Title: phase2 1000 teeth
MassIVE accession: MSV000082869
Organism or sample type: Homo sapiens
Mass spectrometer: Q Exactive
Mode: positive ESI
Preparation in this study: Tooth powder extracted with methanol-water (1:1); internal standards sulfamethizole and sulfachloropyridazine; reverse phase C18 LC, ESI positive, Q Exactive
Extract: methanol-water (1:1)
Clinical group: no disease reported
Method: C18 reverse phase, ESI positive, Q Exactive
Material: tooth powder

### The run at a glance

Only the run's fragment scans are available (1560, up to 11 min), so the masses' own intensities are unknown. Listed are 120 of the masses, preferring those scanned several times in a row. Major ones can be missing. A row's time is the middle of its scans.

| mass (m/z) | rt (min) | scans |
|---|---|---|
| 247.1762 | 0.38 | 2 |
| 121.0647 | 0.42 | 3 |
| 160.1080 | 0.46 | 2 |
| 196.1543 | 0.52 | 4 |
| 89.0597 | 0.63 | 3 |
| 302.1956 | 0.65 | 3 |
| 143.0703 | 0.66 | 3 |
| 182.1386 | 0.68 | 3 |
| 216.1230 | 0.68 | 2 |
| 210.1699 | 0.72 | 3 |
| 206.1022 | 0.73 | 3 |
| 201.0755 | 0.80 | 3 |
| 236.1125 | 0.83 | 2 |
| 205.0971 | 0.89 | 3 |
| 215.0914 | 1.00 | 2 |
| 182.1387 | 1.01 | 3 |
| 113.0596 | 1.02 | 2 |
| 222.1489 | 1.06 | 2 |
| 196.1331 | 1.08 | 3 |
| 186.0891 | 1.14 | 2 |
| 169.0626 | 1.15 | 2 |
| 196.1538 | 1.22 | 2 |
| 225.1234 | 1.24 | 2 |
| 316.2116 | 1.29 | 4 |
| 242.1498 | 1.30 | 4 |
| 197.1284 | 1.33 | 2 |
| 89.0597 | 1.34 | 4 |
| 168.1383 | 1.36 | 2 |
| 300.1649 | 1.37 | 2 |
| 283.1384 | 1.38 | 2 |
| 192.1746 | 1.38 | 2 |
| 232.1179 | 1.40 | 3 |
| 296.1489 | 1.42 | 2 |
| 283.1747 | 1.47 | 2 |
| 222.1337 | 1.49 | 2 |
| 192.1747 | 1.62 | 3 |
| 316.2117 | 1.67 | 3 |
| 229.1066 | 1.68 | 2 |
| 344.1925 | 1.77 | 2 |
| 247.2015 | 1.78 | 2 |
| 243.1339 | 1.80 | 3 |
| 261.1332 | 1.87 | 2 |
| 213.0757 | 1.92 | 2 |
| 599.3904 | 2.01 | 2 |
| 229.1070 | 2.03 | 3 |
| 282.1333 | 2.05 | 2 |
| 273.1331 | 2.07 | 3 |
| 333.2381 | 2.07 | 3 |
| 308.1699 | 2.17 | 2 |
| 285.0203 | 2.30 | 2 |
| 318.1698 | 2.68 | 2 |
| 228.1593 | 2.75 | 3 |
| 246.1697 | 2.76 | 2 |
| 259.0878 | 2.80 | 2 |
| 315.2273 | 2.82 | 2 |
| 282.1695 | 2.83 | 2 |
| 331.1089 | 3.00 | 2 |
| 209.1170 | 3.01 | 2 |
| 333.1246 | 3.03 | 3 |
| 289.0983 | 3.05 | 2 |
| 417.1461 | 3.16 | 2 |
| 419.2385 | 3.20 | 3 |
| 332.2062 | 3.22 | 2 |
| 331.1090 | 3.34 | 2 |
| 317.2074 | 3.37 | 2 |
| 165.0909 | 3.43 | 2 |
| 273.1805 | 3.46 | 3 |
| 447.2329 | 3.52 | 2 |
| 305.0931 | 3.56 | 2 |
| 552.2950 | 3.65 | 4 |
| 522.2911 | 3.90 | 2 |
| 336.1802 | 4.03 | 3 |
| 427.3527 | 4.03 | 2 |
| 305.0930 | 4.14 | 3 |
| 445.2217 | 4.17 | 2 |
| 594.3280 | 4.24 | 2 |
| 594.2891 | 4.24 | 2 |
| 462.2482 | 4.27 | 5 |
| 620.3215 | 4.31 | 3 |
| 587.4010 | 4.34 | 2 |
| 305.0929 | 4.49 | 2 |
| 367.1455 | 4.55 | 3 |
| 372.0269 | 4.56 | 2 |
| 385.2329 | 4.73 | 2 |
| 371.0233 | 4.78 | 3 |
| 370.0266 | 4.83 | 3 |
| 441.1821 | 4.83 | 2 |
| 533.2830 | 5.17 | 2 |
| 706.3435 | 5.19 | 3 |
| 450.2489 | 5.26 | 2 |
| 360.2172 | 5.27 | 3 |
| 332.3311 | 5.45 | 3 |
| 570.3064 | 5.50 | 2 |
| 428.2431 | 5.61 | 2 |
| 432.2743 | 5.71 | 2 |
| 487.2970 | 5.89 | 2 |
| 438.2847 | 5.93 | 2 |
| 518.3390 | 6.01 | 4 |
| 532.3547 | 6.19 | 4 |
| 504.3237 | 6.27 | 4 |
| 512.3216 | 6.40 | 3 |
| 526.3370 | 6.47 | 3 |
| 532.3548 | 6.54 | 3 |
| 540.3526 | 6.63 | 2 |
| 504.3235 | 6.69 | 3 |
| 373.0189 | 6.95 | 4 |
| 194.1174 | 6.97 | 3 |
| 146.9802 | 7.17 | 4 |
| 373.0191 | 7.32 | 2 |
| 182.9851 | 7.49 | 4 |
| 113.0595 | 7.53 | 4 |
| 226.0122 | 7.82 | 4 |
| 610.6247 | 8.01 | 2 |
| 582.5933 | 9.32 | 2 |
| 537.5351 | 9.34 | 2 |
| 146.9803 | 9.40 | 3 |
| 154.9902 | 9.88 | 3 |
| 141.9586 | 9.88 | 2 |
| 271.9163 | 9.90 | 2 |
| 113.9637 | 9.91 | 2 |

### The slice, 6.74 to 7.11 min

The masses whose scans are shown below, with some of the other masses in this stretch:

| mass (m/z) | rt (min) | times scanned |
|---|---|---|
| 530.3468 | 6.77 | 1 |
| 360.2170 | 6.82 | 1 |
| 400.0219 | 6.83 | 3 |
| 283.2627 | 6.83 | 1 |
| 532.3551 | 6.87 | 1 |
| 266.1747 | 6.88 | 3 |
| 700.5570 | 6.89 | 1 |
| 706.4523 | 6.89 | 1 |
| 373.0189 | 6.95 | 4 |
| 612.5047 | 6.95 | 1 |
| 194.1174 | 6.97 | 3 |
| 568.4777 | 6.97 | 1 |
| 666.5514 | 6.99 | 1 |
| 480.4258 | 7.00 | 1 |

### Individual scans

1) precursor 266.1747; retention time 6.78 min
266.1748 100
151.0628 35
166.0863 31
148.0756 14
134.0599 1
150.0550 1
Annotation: Ion C15H24NO3+, likely [M+H]+ of C15H23NO3; structure open. Likely class: Benzene and substituted derivatives.
Possible structures for C15H23NO3 [M+H]+ (probability): 2-butoxyethyl 4-(dimethylamino)benzoate, CCCCOCCOC(=O)c1ccc(N(C)C)cc1, p=0.46; 6-hydroxyhexyl 4-(dimethylamino)benzoate, CN(C)c1ccc(C(=O)OCCCCCCO)cc1, p=0.23; none of these, p=0.31

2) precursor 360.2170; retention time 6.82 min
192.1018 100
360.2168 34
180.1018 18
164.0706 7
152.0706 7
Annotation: Fragments: 192.1018 C11H14NO2+, 180.1018 C10H14NO2+. The ion is C21H30NO4+.

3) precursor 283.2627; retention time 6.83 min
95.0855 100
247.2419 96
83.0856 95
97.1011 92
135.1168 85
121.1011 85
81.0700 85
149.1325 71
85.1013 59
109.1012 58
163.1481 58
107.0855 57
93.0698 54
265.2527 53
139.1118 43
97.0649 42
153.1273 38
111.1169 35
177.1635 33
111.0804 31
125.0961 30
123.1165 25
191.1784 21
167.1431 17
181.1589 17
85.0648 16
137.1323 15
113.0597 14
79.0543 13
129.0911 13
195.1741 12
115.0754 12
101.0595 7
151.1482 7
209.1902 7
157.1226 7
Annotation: Fragment formulas: 247.2419 C18H31+, 95.0855 C7H11+. The ion is C18H35O2+.

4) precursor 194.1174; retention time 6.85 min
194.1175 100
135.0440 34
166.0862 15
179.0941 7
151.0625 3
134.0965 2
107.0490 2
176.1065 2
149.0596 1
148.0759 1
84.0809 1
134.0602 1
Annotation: Assigned ions: 166.0862 C9H12NO2+, 135.0440 C8H7O2+, 134.0965 C9H12N+, 107.0490 C7H7O+. The ion is C11H16NO2+.
Possible structures (probability): Ethyl 4-(dimethylamino)benzoate, CCOC(=O)c1ccc(N(C)C)cc1 as [M+H]+, p=0.24; 2-ethoxy-4-[1-hydroxy-2-(methylamino)ethyl]phenol, CCOc1cc(C(O)CNC)ccc1O as [M+H-H2O]+, p=0.07; none of these, p=0.69

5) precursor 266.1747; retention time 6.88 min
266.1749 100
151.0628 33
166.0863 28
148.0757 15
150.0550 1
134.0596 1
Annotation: Assigned product ions: 166.0863 C9H12NO2+, 148.0757 C9H10NO+. Ion C15H24NO3+, likely [M+H]+ of C15H23NO3; structure open. Likely class: Benzene and substituted derivatives.
Possible structures for C15H23NO3 [M+H]+ (probability): 2-butoxyethyl 4-(dimethylamino)benzoate, CCCCOCCOC(=O)c1ccc(N(C)C)cc1, p=0.46; 6-hydroxyhexyl 4-(dimethylamino)benzoate, CN(C)c1ccc(C(=O)OCCCCCCO)cc1, p=0.23; none of these, p=0.31

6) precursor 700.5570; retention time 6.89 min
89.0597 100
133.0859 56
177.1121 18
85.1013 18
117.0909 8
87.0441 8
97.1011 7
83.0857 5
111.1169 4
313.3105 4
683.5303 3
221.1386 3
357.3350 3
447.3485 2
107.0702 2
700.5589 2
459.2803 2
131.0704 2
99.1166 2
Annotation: Fragments: 177.1121 C8H17O4+, 133.0859 C6H13O3+, 89.0597 C4H9O2+, 85.1013 C6H13+. Tentatively CCCCCCCCCCCCCCCCOCCOCCOCCOCCOCCOCCOCCOCCOCCOCCO or a related isomer (C36H74O11, [M+NH4]+).

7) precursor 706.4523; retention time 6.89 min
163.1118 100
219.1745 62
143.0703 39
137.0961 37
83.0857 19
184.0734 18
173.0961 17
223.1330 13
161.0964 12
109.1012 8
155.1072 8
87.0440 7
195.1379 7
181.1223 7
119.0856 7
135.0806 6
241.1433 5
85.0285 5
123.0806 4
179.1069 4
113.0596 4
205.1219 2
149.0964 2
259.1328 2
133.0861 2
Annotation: Fragment formulas: 219.1745 C15H23O+, 163.1118 C11H15O+, 143.0703 C7H11O3+. Tentative composition C39H64NO10+.

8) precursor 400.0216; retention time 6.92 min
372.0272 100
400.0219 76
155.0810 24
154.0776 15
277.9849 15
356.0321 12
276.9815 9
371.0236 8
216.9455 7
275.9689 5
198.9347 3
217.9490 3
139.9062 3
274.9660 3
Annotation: Neutral losses: CO to 372.0272, CO2 to 356.0321. No confident formula. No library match.

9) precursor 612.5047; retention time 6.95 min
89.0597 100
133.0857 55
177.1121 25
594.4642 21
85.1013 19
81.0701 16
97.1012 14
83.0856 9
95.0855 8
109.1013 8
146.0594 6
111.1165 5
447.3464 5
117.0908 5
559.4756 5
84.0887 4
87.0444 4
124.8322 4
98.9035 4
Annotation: Tentatively CCCCCCCCCCCCCCCCOCCOCCOCCOCCOCCOCCOCCOCCO or a related isomer (C32H66O9, [M+NH4]+).

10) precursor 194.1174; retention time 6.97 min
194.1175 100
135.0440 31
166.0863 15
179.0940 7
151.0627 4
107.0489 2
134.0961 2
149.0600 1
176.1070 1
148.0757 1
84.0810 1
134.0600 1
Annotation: Fragment formulas: 166.0863 C9H12NO2+, 135.0440 C8H7O2+, 107.0489 C7H7O+. The ion is C11H16NO2+.
Possible structures (probability): Ethyl 4-(dimethylamino)benzoate, CCOC(=O)c1ccc(N(C)C)cc1 as [M+H]+, p=0.24; 2-ethoxy-4-[1-hydroxy-2-(methylamino)ethyl]phenol, CCOc1cc(C(O)CNC)ccc1O as [M+H-H2O]+, p=0.07; none of these, p=0.69

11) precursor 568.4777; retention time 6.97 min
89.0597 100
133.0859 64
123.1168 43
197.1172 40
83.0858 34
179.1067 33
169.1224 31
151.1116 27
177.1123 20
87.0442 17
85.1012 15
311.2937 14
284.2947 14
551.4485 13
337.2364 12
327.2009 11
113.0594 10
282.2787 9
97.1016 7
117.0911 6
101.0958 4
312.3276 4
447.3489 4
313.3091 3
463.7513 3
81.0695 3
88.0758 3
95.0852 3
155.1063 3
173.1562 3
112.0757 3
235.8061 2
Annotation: Tentative composition C30H66NO8+.
Possible structures for C30H62O8 [M+NH4]+ (probability): CCCCCCCCCCCCCCCCOCCOCCOCCOCCOCCOCCOCCO, p=0.29; none of these, p=0.71

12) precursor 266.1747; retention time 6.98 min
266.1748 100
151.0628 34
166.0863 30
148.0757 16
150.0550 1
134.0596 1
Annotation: Ion C15H24NO3+, likely [M+H]+ of C15H23NO3; structure open. Likely class: Benzene and substituted derivatives.
Possible structures for C15H23NO3 [M+H]+ (probability): 2-butoxyethyl 4-(dimethylamino)benzoate, CCCCOCCOC(=O)c1ccc(N(C)C)cc1, p=0.46; 6-hydroxyhexyl 4-(dimethylamino)benzoate, CN(C)c1ccc(C(=O)OCCCCCCO)cc1, p=0.23; none of these, p=0.31

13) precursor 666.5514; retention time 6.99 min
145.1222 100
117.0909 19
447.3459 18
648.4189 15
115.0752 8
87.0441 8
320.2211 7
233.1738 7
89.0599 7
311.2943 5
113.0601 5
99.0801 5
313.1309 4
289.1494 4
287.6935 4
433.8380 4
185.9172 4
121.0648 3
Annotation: Small ions: 145.1222 C8H17O2+, 117.0909 C6H13O2+, 115.0752 C6H11O2+, 89.0599 C4H9O2+, 87.0441 C4H7O2+. Candidate ion formulas, none certain: C36H76NO9+ 0.65. If right, neutral C36H72O9, [M+NH4]+. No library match.

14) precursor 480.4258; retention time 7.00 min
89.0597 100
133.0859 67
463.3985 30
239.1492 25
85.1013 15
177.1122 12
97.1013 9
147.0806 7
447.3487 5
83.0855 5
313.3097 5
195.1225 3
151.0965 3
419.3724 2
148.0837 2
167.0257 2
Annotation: Neutral losses: NH3 to 463.3985. Tentatively 2-[2-[2-[2-(2-hexadecoxyethoxy)ethoxy]ethoxy]ethoxy]ethanol, CCCCCCCCCCCCCCCCOCCOCCOCCOCCOCCO or a related isomer (C26H54O6, [M+NH4]+). Likely class: Organooxygen compounds.

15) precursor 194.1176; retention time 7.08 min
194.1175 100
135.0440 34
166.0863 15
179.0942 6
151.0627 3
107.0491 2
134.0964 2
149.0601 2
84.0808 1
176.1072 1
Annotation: The ion is C11H16NO2+.
Possible structures (probability): Ethyl 4-(dimethylamino)benzoate, CCOC(=O)c1ccc(N(C)C)cc1 as [M+H]+, p=0.24; 2-ethoxy-4-[1-hydroxy-2-(methylamino)ethyl]phenol, CCOc1cc(C(O)CNC)ccc1O as [M+H-H2O]+, p=0.07; none of these, p=0.69

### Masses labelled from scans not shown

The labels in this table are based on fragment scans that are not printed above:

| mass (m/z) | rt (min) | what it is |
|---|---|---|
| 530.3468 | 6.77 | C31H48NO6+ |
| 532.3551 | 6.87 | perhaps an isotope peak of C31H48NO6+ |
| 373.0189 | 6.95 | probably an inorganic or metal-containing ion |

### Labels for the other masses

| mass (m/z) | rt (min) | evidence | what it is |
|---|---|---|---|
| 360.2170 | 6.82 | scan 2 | C21H30NO4+ |
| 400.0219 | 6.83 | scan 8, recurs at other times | unknown (perhaps background, or a peak's tail) |
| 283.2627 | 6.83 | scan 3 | C18H35O2+ |
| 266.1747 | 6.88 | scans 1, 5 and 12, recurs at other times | probably C15H23NO3 [M+H]+ (perhaps background, or a peak's tail) |
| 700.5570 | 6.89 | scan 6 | tentatively CCCCCCCCCCCCCCCCOCCOCCOCCOCCOCCOCCOCCOCCOCCOCCO or an isomer, C36H74O11 [M+NH4]+, usually a lab contaminant |
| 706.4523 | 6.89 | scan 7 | tentatively C39H64NO10+ |
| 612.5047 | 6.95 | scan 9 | tentatively CCCCCCCCCCCCCCCCOCCOCCOCCOCCOCCOCCOCCOCCO or an isomer, C32H66O9 [M+NH4]+, usually a lab contaminant |
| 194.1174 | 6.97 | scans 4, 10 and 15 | C11H16NO2+ |
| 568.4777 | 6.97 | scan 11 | tentatively C30H66NO8+ |
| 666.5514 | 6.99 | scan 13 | unknown |
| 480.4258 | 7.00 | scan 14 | tentatively 2-[2-[2-[2-(2-hexadecoxyethoxy)ethoxy]ethoxy]ethoxy]ethanol or an isomer, C26H54O6 [M+NH4]+, usually a lab contaminant |